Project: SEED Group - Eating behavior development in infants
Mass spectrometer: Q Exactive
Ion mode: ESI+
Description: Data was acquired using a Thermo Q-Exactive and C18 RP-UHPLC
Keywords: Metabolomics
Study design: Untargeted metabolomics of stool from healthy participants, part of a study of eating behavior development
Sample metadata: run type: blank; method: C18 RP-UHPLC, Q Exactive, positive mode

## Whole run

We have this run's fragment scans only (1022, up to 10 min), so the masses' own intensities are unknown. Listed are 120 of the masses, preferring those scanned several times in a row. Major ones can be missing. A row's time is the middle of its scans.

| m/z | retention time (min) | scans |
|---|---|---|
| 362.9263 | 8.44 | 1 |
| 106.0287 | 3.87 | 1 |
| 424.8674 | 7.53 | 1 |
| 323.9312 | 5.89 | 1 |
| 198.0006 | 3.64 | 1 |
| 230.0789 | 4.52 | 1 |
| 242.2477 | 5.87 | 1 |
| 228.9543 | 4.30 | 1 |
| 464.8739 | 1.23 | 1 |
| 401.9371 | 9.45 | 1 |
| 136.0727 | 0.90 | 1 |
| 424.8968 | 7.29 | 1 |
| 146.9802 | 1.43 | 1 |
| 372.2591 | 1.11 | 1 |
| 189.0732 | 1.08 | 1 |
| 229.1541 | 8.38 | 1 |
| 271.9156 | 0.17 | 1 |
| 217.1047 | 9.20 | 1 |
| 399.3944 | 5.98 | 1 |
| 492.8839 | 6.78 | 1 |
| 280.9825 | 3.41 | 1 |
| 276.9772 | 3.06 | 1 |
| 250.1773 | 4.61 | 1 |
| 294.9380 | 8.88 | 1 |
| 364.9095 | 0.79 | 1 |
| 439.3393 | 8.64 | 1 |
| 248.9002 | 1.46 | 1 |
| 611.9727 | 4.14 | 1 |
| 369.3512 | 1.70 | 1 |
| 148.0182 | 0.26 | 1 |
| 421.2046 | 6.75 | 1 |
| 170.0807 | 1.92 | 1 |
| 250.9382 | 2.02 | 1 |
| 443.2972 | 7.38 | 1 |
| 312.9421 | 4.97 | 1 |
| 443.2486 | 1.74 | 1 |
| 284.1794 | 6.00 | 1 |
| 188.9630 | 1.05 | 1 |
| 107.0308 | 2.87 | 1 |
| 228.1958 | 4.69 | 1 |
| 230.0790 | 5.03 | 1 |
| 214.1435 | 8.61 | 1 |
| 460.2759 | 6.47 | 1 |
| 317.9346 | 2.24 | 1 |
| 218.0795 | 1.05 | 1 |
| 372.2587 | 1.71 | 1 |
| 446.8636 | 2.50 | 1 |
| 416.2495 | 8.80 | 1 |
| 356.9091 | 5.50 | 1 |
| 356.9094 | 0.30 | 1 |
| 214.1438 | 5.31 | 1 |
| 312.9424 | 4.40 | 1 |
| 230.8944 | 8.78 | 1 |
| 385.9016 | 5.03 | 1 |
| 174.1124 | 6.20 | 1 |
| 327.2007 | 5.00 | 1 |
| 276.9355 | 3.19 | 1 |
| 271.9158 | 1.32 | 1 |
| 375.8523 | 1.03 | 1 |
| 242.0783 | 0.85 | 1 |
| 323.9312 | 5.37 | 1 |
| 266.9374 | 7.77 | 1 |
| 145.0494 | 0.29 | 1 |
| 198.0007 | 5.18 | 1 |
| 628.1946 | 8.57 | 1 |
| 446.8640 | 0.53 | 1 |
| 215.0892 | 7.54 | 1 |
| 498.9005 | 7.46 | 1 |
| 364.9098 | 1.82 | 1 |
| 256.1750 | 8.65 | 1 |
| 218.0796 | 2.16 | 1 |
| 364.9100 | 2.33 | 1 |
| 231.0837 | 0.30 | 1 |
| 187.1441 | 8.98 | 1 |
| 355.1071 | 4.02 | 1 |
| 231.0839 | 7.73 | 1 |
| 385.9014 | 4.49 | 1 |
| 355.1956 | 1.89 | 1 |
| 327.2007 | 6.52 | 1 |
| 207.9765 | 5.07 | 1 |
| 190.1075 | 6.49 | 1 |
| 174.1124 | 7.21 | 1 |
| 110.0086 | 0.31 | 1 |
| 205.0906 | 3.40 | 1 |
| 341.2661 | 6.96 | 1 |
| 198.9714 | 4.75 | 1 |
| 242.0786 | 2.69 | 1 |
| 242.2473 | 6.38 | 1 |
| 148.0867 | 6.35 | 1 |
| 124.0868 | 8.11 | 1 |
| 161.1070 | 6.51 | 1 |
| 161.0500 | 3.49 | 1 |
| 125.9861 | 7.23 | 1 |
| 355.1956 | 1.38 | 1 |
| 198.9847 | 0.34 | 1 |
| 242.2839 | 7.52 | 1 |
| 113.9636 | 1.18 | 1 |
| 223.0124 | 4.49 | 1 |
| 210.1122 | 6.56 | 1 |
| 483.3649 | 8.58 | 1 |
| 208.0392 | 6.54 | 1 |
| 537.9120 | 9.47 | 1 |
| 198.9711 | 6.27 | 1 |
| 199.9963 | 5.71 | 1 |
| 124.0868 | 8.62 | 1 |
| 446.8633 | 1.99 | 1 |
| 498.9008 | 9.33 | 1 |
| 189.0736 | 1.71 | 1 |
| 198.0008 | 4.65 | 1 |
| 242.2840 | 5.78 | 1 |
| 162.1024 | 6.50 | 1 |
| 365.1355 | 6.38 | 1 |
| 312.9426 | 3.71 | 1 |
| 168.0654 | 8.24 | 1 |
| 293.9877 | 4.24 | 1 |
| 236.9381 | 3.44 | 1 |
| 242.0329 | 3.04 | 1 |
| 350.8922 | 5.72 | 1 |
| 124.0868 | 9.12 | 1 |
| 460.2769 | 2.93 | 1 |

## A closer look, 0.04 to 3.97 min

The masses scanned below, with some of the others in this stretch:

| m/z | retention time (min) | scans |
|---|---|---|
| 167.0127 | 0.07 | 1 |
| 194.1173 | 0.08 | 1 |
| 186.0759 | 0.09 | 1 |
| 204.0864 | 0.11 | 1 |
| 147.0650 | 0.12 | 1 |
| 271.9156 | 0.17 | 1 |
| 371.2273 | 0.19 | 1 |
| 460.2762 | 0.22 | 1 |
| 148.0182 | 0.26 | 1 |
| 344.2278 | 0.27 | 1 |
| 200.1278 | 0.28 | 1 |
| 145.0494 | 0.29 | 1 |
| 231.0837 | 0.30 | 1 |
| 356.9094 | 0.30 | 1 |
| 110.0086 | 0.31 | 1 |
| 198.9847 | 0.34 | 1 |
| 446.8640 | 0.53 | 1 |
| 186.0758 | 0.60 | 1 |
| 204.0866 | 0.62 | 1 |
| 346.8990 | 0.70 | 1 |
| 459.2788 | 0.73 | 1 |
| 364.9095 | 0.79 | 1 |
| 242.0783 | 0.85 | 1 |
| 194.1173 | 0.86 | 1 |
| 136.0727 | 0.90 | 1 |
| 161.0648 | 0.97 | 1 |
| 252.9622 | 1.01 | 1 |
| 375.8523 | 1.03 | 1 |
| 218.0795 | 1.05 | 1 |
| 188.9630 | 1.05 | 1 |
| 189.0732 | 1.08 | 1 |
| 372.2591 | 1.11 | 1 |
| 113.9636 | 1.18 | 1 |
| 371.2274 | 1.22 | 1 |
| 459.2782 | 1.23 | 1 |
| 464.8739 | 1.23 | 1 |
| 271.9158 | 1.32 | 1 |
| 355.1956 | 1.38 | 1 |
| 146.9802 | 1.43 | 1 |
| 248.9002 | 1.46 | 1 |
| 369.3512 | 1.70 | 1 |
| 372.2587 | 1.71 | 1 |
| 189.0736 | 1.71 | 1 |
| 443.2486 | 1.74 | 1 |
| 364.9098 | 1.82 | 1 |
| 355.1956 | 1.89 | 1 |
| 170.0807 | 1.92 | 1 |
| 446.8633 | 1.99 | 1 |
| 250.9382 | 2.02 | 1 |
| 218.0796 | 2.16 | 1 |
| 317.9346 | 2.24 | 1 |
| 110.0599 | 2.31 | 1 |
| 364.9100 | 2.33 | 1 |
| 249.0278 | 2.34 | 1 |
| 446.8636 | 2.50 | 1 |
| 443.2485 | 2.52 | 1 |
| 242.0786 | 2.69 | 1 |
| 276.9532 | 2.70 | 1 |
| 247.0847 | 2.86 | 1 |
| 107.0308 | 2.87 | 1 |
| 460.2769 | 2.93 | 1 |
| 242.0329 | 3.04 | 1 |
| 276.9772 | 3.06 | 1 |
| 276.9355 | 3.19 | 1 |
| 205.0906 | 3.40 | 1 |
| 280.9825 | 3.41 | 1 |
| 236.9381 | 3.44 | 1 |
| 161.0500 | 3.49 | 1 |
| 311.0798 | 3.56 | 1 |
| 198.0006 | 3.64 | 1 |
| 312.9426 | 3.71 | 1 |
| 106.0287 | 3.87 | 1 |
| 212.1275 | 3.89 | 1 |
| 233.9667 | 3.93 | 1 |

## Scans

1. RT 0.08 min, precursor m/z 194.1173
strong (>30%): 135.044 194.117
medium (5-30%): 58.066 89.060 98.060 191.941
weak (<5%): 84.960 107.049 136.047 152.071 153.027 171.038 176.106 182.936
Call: Ion formula C11H16NO2+; adduct and structure open. (p = 0.99).
Possible structures for C11H16NO2 [M]+ (probability): C[N+](C)(C)CC(=O)c1ccc(O)cc1 (in silico), p=0.06; (4-carboxyphenyl)methyl-trimethylazanium, C[N+](C)(C)Cc1ccc(C(=O)O)cc1, p=0.04; other, p=0.90
Annotated peaks: 58.066: C3H8N+; 98.060: C5H8NO+; 107.049: C7H7O+; 135.044: C8H7O2+; 152.071: C8H10NO2+; 176.106: C11H14NO+; 194.117: precursor

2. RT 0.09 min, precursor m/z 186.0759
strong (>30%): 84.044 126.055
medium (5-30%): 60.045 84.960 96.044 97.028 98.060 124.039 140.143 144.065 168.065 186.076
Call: Ion formula C8H12NO4+; adduct and structure open. (p = 1.00).
Possible structures (probability): CC(=O)NC1C2OCC(O2)C(O)C1O as [M+H-H2O]+, p=0.06; N-acetylglucosamine, CC(=O)NC1C(O)OC(CO)C(O)C1O as [M+H-2H2O]+, p=0.05; CC(=O)NC1=CC(O)C(CO)OC1O as [M+H-H2O]+, p=0.03; other, p=0.86
Annotated peaks: 60.045: C2H6NO+; 84.044: C4H6NO+; 96.044: C5H6NO+; 97.028: C5H5O2+; 98.060: C5H8NO+; 124.039: C6H6NO2+; 126.055: C6H8NO2+; 144.065: C6H10NO3+; 168.065: C8H10NO3+; 186.076: precursor

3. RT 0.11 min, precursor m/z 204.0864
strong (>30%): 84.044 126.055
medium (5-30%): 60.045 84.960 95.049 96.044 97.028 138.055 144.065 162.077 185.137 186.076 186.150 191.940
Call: Ion formula C8H14NO5+; adduct and structure open. (p = 1.00).
Annotated peaks: 60.045: C2H6NO+; 84.044: C4H6NO+; 95.049: C6H7O+; 96.044: C5H6NO+; 97.028: C5H5O2+; 126.055: C6H8NO2+; 138.055: C7H8NO2+; 144.065: C6H10NO3+; 162.077: C6H12NO4+; 186.076: C8H12NO4+

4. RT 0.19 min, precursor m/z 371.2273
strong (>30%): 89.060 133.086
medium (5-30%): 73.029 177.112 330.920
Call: Best structure, with high confidence: Octaethylene glycol, OCCOCCOCCOCCOCCOCCOCCOCCO (C16H34O9, [M+H]+). (p = 0.90). Class: Organooxygen compounds.
Possible structures for C16H34O9 [M+H]+ (probability): Octaethylene glycol, OCCOCCOCCOCCOCCOCCOCCOCCO, p=0.90; other, p=0.10
Annotated peaks: 73.029: C3H5O2+; 89.060: C4H9O2+ (*CCOCCO); 133.086: C6H13O3+ (*CCOCCOCCO); 177.112: C8H17O4+ (*CCOCCOCCOCCO)

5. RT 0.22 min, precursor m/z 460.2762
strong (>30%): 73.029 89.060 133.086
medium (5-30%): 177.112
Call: Ion C19H42NO11+, likely [M+NH4]+ of C19H38O11; structure open. (p = 0.96). Class: Carboxylic acids and derivatives.
Possible structures for C19H38O11 [M+NH4]+ (probability): O=COCCOCCOCCOCCOCCOCCOCCOCCOCCO (in silico), p=0.21; other, p=0.79
Annotated peaks: 73.029: C3H5O2+; 89.060: C4H9O2+; 133.086: C6H13O3+; 177.112: C8H17O4+

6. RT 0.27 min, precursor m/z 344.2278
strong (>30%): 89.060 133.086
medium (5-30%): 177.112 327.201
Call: Best structure, with high confidence: heptaethylene glycol, OCCOCCOCCOCCOCCOCCOCCO (C14H30O8, [M+NH4]+). (p = 0.96). Class: Organooxygen compounds.
Possible structures for C14H30O8 [M+NH4]+ (probability): heptaethylene glycol, OCCOCCOCCOCCOCCOCCOCCO, p=0.96; other, p=0.04
Annotated peaks: 89.060: C4H9O2+ (*CCOCCO); 133.086: C6H13O3+ (*CCOCCOCCO); 177.112: C8H17O4+ (*CCOCCOCCOCCO); 327.201: C14H31O8+

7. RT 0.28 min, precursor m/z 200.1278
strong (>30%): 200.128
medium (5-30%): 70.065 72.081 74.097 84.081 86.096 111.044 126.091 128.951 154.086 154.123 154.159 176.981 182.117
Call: Ion formula C10H18NO3+; adduct and structure open. (p = 1.00).
Annotated peaks: 70.065: C4H8N+; 72.081: C4H10N+; 74.097: C4H12N+; 84.081: C5H10N+; 86.096: C5H12N+; 111.044: C6H7O2+; 126.091: C7H12NO+; 154.086: C8H12NO2+; 154.123: C9H16NO+; 182.117: C10H16NO2+; 200.128: precursor

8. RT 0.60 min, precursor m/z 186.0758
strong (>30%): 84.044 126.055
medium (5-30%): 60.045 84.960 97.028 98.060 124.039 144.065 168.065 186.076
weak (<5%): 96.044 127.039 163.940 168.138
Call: Ion formula C8H12NO4+; adduct and structure open. (p = 1.00).
Possible structures for C8H13NO5 [M+H-H2O]+ (probability): CC(=O)NC1C2OCC(O2)C(O)C1O, p=0.17; other, p=0.83
Annotated peaks: 60.045: C2H6NO+; 84.044: C4H6NO+; 96.044: C5H6NO+; 97.028: C5H5O2+; 98.060: C5H8NO+; 124.039: C6H6NO2+; 126.055: C6H8NO2+; 127.039: C6H7O3+; 144.065: C6H10NO3+; 168.065: C8H10NO3+; 186.076: precursor

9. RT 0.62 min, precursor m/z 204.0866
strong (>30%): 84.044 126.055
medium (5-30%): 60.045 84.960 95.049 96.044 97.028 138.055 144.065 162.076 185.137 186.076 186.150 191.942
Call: Ion formula C8H14NO5+; adduct and structure open. (p = 1.00).
Annotated peaks: 60.045: C2H6NO+; 84.044: C4H6NO+; 95.049: C6H7O+; 96.044: C5H6NO+; 97.028: C5H5O2+; 126.055: C6H8NO2+; 138.055: C7H8NO2+; 144.065: C6H10NO3+; 162.076: C6H12NO4+; 186.076: C8H12NO4+

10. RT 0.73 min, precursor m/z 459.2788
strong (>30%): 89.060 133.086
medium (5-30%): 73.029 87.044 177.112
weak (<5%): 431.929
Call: Best structure, with high confidence: decaethylene glycol, OCCOCCOCCOCCOCCOCCOCCOCCOCCOCCO (C20H42O11, [M+H]+). (p = 0.91).
Possible structures for C20H42O11 [M+H]+ (probability): decaethylene glycol, OCCOCCOCCOCCOCCOCCOCCOCCOCCOCCO, p=0.91; other, p=0.09
Annotated peaks: 73.029: C3H5O2+; 87.044: C4H7O2+; 89.060: C4H9O2+ (*CCOCCO); 133.086: C6H13O3+ (*CCOCCOCCO); 177.112: C8H17O4+ (*CCOCCOCCOCCO)

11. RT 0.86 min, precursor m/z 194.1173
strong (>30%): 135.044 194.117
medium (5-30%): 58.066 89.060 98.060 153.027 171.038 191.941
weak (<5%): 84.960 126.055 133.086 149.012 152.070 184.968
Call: Ion formula C11H16NO2+; adduct and structure open. (p = 0.99).
Possible structures for C11H16NO2 [M]+ (probability): C[N+](C)(C)CC(=O)c1ccc(O)cc1 (in silico), p=0.06; (4-carboxyphenyl)methyl-trimethylazanium, C[N+](C)(C)Cc1ccc(C(=O)O)cc1, p=0.04; other, p=0.90
Annotated peaks: 58.066: C3H8N+; 98.060: C5H8NO+; 126.055: C6H8NO2+; 135.044: C8H7O2+; 152.070: C8H10NO2+; 194.117: precursor

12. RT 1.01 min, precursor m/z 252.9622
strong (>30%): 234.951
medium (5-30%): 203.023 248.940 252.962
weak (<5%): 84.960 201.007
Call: Reads as inorganic or metal-containing ion. (p = 0.80)

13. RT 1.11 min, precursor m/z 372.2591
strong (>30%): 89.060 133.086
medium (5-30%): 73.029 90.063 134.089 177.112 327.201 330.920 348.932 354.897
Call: Ion C16H38NO8+, likely [M+NH4]+ of C16H34O8; structure open. (p = 0.96).
Annotated peaks: 73.029: C3H5O2+; 89.060: C4H9O2+; 133.086: C6H13O3+; 177.112: C8H17O4+; 327.201: C14H31O8+

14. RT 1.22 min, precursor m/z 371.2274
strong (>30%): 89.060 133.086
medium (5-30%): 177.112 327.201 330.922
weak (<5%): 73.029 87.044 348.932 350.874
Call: Best structure, with high confidence: Octaethylene glycol, OCCOCCOCCOCCOCCOCCOCCOCCO (C16H34O9, [M+H]+). (p = 0.90). Class: Organooxygen compounds.
Possible structures for C16H34O9 [M+H]+ (probability): Octaethylene glycol, OCCOCCOCCOCCOCCOCCOCCOCCO, p=0.90; other, p=0.10
Annotated peaks: 73.029: C3H5O2+; 87.044: C4H7O2+; 89.060: C4H9O2+ (*CCOCCO); 133.086: C6H13O3+ (*CCOCCOCCO); 177.112: C8H17O4+ (*CCOCCOCCOCCO); 327.201: C14H31O8+

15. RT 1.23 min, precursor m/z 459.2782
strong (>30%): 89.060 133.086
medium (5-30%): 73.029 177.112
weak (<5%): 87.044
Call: Best structure, with high confidence: decaethylene glycol, OCCOCCOCCOCCOCCOCCOCCOCCOCCOCCO (C20H42O11, [M+H]+). (p = 0.92). Class: Organooxygen compounds.
Possible structures for C20H42O11 [M+H]+ (probability): decaethylene glycol, OCCOCCOCCOCCOCCOCCOCCOCCOCCOCCO, p=0.92; other, p=0.08
Annotated peaks: 73.029: C3H5O2+; 87.044: C4H7O2+; 89.060: C4H9O2+ (*CCOCCO); 133.086: C6H13O3+ (*CCOCCOCCO); 177.112: C8H17O4+ (*CCOCCOCCOCCO)

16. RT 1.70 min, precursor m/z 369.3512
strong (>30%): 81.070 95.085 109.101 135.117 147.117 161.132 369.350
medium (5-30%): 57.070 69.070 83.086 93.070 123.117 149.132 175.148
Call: Ion formula C27H45+; adduct and structure open. (p = 1.00).
Annotated peaks: 57.070: C4H9+; 69.070: C5H9+; 81.070: C6H9+; 83.086: C6H11+; 93.070: C7H9+; 95.085: C7H11+; 109.101: C8H13+; 123.117: C9H15+; 135.117: C10H15+; 147.117: C11H15+; 149.132: C11H17+; 161.132: C12H17+; 175.148: C13H19+; 369.350: precursor

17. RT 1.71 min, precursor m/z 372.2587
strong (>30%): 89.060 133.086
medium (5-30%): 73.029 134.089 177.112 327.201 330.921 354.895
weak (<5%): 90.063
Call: Ion C16H38NO8+, likely [M+NH4]+ of C16H34O8; structure open. (p = 0.97). Class: Organooxygen compounds.
Annotated peaks: 73.029: C3H5O2+; 89.060: C4H9O2+; 133.086: C6H13O3+; 177.112: C8H17O4+; 327.201: C14H31O8+

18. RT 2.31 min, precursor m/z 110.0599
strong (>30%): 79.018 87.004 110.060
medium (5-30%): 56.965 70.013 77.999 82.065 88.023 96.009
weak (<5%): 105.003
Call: Ion formula C6H8NO+; adduct and structure open. Possibly formed in the source. Some main peaks are unassigned, so the spectrum may be mixed.

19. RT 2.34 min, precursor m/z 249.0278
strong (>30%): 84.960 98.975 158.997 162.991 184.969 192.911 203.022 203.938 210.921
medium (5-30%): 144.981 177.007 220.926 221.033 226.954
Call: Reads as inorganic or metal-containing ion. (p = 0.80)

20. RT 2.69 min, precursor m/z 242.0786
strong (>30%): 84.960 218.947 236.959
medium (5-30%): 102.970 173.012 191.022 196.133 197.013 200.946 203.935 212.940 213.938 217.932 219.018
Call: Ion formula probably C12H13NNaO3+. This ion alone may not settle the call. Some main peaks are unassigned, so the spectrum may be mixed.

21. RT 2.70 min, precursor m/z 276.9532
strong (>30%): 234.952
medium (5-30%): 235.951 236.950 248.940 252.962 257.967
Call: Reads as inorganic or metal-containing ion. (p = 0.80)

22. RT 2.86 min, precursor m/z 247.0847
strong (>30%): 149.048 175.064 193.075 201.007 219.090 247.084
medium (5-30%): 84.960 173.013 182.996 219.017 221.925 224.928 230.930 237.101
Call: Probably not a sample metabolite as such: calcium adduct ion, CaC9H19O5+. (p = 0.70)

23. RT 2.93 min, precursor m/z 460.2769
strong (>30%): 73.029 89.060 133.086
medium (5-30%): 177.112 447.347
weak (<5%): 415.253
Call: Ion C19H42NO11+, likely [M+NH4]+ of C19H38O11; structure open. (p = 0.96). Class: Carboxylic acids and derivatives.
Possible structures for C19H38O11 [M+NH4]+ (probability): O=COCCOCCOCCOCCOCCOCCOCCOCCOCCO (in silico), p=0.21; other, p=0.79
Annotated peaks: 73.029: C3H5O2+; 89.060: C4H9O2+; 133.086: C6H13O3+; 177.112: C8H17O4+; 415.253: C18H39O10+

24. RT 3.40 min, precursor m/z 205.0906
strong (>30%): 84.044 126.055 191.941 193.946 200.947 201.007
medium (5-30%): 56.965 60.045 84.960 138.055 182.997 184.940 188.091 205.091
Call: Ion formula probably C8H14NO5+. The selected precursor is its M+1 isotope peak.

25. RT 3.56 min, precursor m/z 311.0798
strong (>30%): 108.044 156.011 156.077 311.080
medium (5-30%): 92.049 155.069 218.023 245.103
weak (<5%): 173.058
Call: Level 2: Sulfadimethoxine | C12H14N4O4S | [M+H]+ | COc1nc(NS(=O)(=O)c2ccc(N)cc2)cc(OC)n1 The isomer Sulfadoxine (COc1ncnc(NS(=O)(=O)c2ccc(N)cc2)c1OC) fits about as well. Class: Benzenoids / Benzene and substituted derivatives.
Annotated peaks: 92.049: C6H6N+; 108.044: C6H6NO+; 156.011: C6H6NO2S+; 156.077: C6H10N3O2+; 218.023: C6H8N3O4S+; 245.103: C12H13N4O2+; 311.080: precursor

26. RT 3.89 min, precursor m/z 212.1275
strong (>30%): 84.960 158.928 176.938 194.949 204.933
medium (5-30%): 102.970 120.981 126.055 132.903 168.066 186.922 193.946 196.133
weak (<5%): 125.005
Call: Ion formula probably C11H18NO3+. A better scan would help confirm this. Some main peaks are unassigned, so the spectrum may be mixed.

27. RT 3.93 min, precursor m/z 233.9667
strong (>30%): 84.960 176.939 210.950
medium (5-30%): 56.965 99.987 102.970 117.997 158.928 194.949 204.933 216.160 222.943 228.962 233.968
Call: Reads as inorganic or metal-containing ion. (p = 0.80)

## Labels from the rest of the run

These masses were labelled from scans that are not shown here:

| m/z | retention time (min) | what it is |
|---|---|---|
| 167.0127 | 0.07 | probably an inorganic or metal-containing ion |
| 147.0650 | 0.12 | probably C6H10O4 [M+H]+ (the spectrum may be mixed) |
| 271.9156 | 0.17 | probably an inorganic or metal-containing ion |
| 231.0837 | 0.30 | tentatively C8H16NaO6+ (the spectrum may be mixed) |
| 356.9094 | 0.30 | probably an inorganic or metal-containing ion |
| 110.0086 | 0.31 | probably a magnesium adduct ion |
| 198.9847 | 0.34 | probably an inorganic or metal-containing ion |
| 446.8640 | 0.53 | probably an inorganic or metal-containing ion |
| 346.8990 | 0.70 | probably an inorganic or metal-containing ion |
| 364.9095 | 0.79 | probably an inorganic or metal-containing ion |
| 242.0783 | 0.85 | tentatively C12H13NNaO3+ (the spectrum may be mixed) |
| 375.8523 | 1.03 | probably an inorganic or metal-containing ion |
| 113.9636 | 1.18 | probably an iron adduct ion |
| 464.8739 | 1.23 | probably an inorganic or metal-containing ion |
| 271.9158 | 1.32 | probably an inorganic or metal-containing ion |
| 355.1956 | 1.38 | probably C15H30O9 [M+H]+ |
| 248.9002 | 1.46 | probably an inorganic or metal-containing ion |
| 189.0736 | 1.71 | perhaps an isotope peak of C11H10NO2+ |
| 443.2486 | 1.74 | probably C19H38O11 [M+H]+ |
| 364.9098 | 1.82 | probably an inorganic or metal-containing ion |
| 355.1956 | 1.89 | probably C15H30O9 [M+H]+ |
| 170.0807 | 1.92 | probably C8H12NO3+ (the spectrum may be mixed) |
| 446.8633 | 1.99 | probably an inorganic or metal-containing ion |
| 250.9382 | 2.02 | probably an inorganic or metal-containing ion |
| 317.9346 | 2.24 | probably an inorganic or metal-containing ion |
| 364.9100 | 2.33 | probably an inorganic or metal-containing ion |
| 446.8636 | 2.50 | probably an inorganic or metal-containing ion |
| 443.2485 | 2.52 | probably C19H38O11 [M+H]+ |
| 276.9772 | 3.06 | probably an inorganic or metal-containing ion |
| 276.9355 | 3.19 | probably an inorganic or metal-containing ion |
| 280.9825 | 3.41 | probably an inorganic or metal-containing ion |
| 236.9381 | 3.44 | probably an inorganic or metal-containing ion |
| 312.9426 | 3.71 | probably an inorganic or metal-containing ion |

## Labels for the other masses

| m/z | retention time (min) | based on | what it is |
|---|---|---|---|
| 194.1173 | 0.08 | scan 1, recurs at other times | C11H16NO2+ (perhaps background, or a peak's tail) |
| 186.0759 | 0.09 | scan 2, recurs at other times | C8H12NO4+ (perhaps background, or a peak's tail) |
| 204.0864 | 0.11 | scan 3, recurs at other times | C8H14NO5+ (perhaps background, or a peak's tail) |
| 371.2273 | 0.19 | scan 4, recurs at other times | Octaethylene glycol, C16H34O9 [M+H]+, usually a lab contaminant (perhaps background, or a peak's tail) |
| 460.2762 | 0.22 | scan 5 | probably C19H38O11 [M+NH4]+ |
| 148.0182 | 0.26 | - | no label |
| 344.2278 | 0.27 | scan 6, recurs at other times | heptaethylene glycol, C14H30O8 [M+NH4]+, usually a lab contaminant (perhaps background, or a peak's tail) |
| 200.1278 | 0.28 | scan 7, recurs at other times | C10H18NO3+ (perhaps background, or a peak's tail) |
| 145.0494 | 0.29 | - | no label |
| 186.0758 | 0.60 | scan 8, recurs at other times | C8H12NO4+ (perhaps background, or a peak's tail) |
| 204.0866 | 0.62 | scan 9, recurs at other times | C8H14NO5+ (perhaps background, or a peak's tail) |
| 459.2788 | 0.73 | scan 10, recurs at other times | decaethylene glycol, C20H42O11 [M+H]+, usually a lab contaminant (perhaps background, or a peak's tail) |
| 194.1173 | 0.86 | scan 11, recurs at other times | C11H16NO2+ (perhaps background, or a peak's tail) |
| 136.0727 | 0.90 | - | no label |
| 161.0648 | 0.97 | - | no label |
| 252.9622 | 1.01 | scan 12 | probably an inorganic or metal-containing ion |
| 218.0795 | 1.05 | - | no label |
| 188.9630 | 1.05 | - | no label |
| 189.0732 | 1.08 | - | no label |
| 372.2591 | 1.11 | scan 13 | probably C16H34O8 [M+NH4]+ |
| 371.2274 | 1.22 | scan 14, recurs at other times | Octaethylene glycol, C16H34O9 [M+H]+, usually a lab contaminant (perhaps background, or a peak's tail) |
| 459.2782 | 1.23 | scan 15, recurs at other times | decaethylene glycol, C20H42O11 [M+H]+, usually a lab contaminant (perhaps background, or a peak's tail) |
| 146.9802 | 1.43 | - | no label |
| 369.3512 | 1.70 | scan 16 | C27H45+ |
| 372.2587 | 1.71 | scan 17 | probably C16H34O8 [M+NH4]+ |
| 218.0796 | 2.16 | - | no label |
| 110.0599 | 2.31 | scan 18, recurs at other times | probably C6H8NO+ (the spectrum may be mixed) (perhaps background, or a peak's tail) |
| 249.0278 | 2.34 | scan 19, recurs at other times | probably an inorganic or metal-containing ion (perhaps background, or a peak's tail) |
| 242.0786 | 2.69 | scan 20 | tentatively C12H13NNaO3+ (the spectrum may be mixed) |
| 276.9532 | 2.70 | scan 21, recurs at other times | probably an inorganic or metal-containing ion (perhaps background, or a peak's tail) |
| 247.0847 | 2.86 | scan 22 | probably a calcium adduct ion |
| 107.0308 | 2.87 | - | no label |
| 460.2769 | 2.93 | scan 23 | probably C19H38O11 [M+NH4]+ |
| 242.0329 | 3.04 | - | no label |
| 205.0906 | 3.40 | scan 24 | perhaps an isotope peak of C8H14NO5+ |
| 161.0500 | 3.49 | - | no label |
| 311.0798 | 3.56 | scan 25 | putatively Sulfadimethoxine or an isomer, C12H14N4O4S [M+H]+, often an added standard |
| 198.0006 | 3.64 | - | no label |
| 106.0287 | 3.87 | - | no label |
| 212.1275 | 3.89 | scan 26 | tentatively C11H18NO3+ (the spectrum may be mixed) |
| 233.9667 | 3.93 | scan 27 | probably an inorganic or metal-containing ion |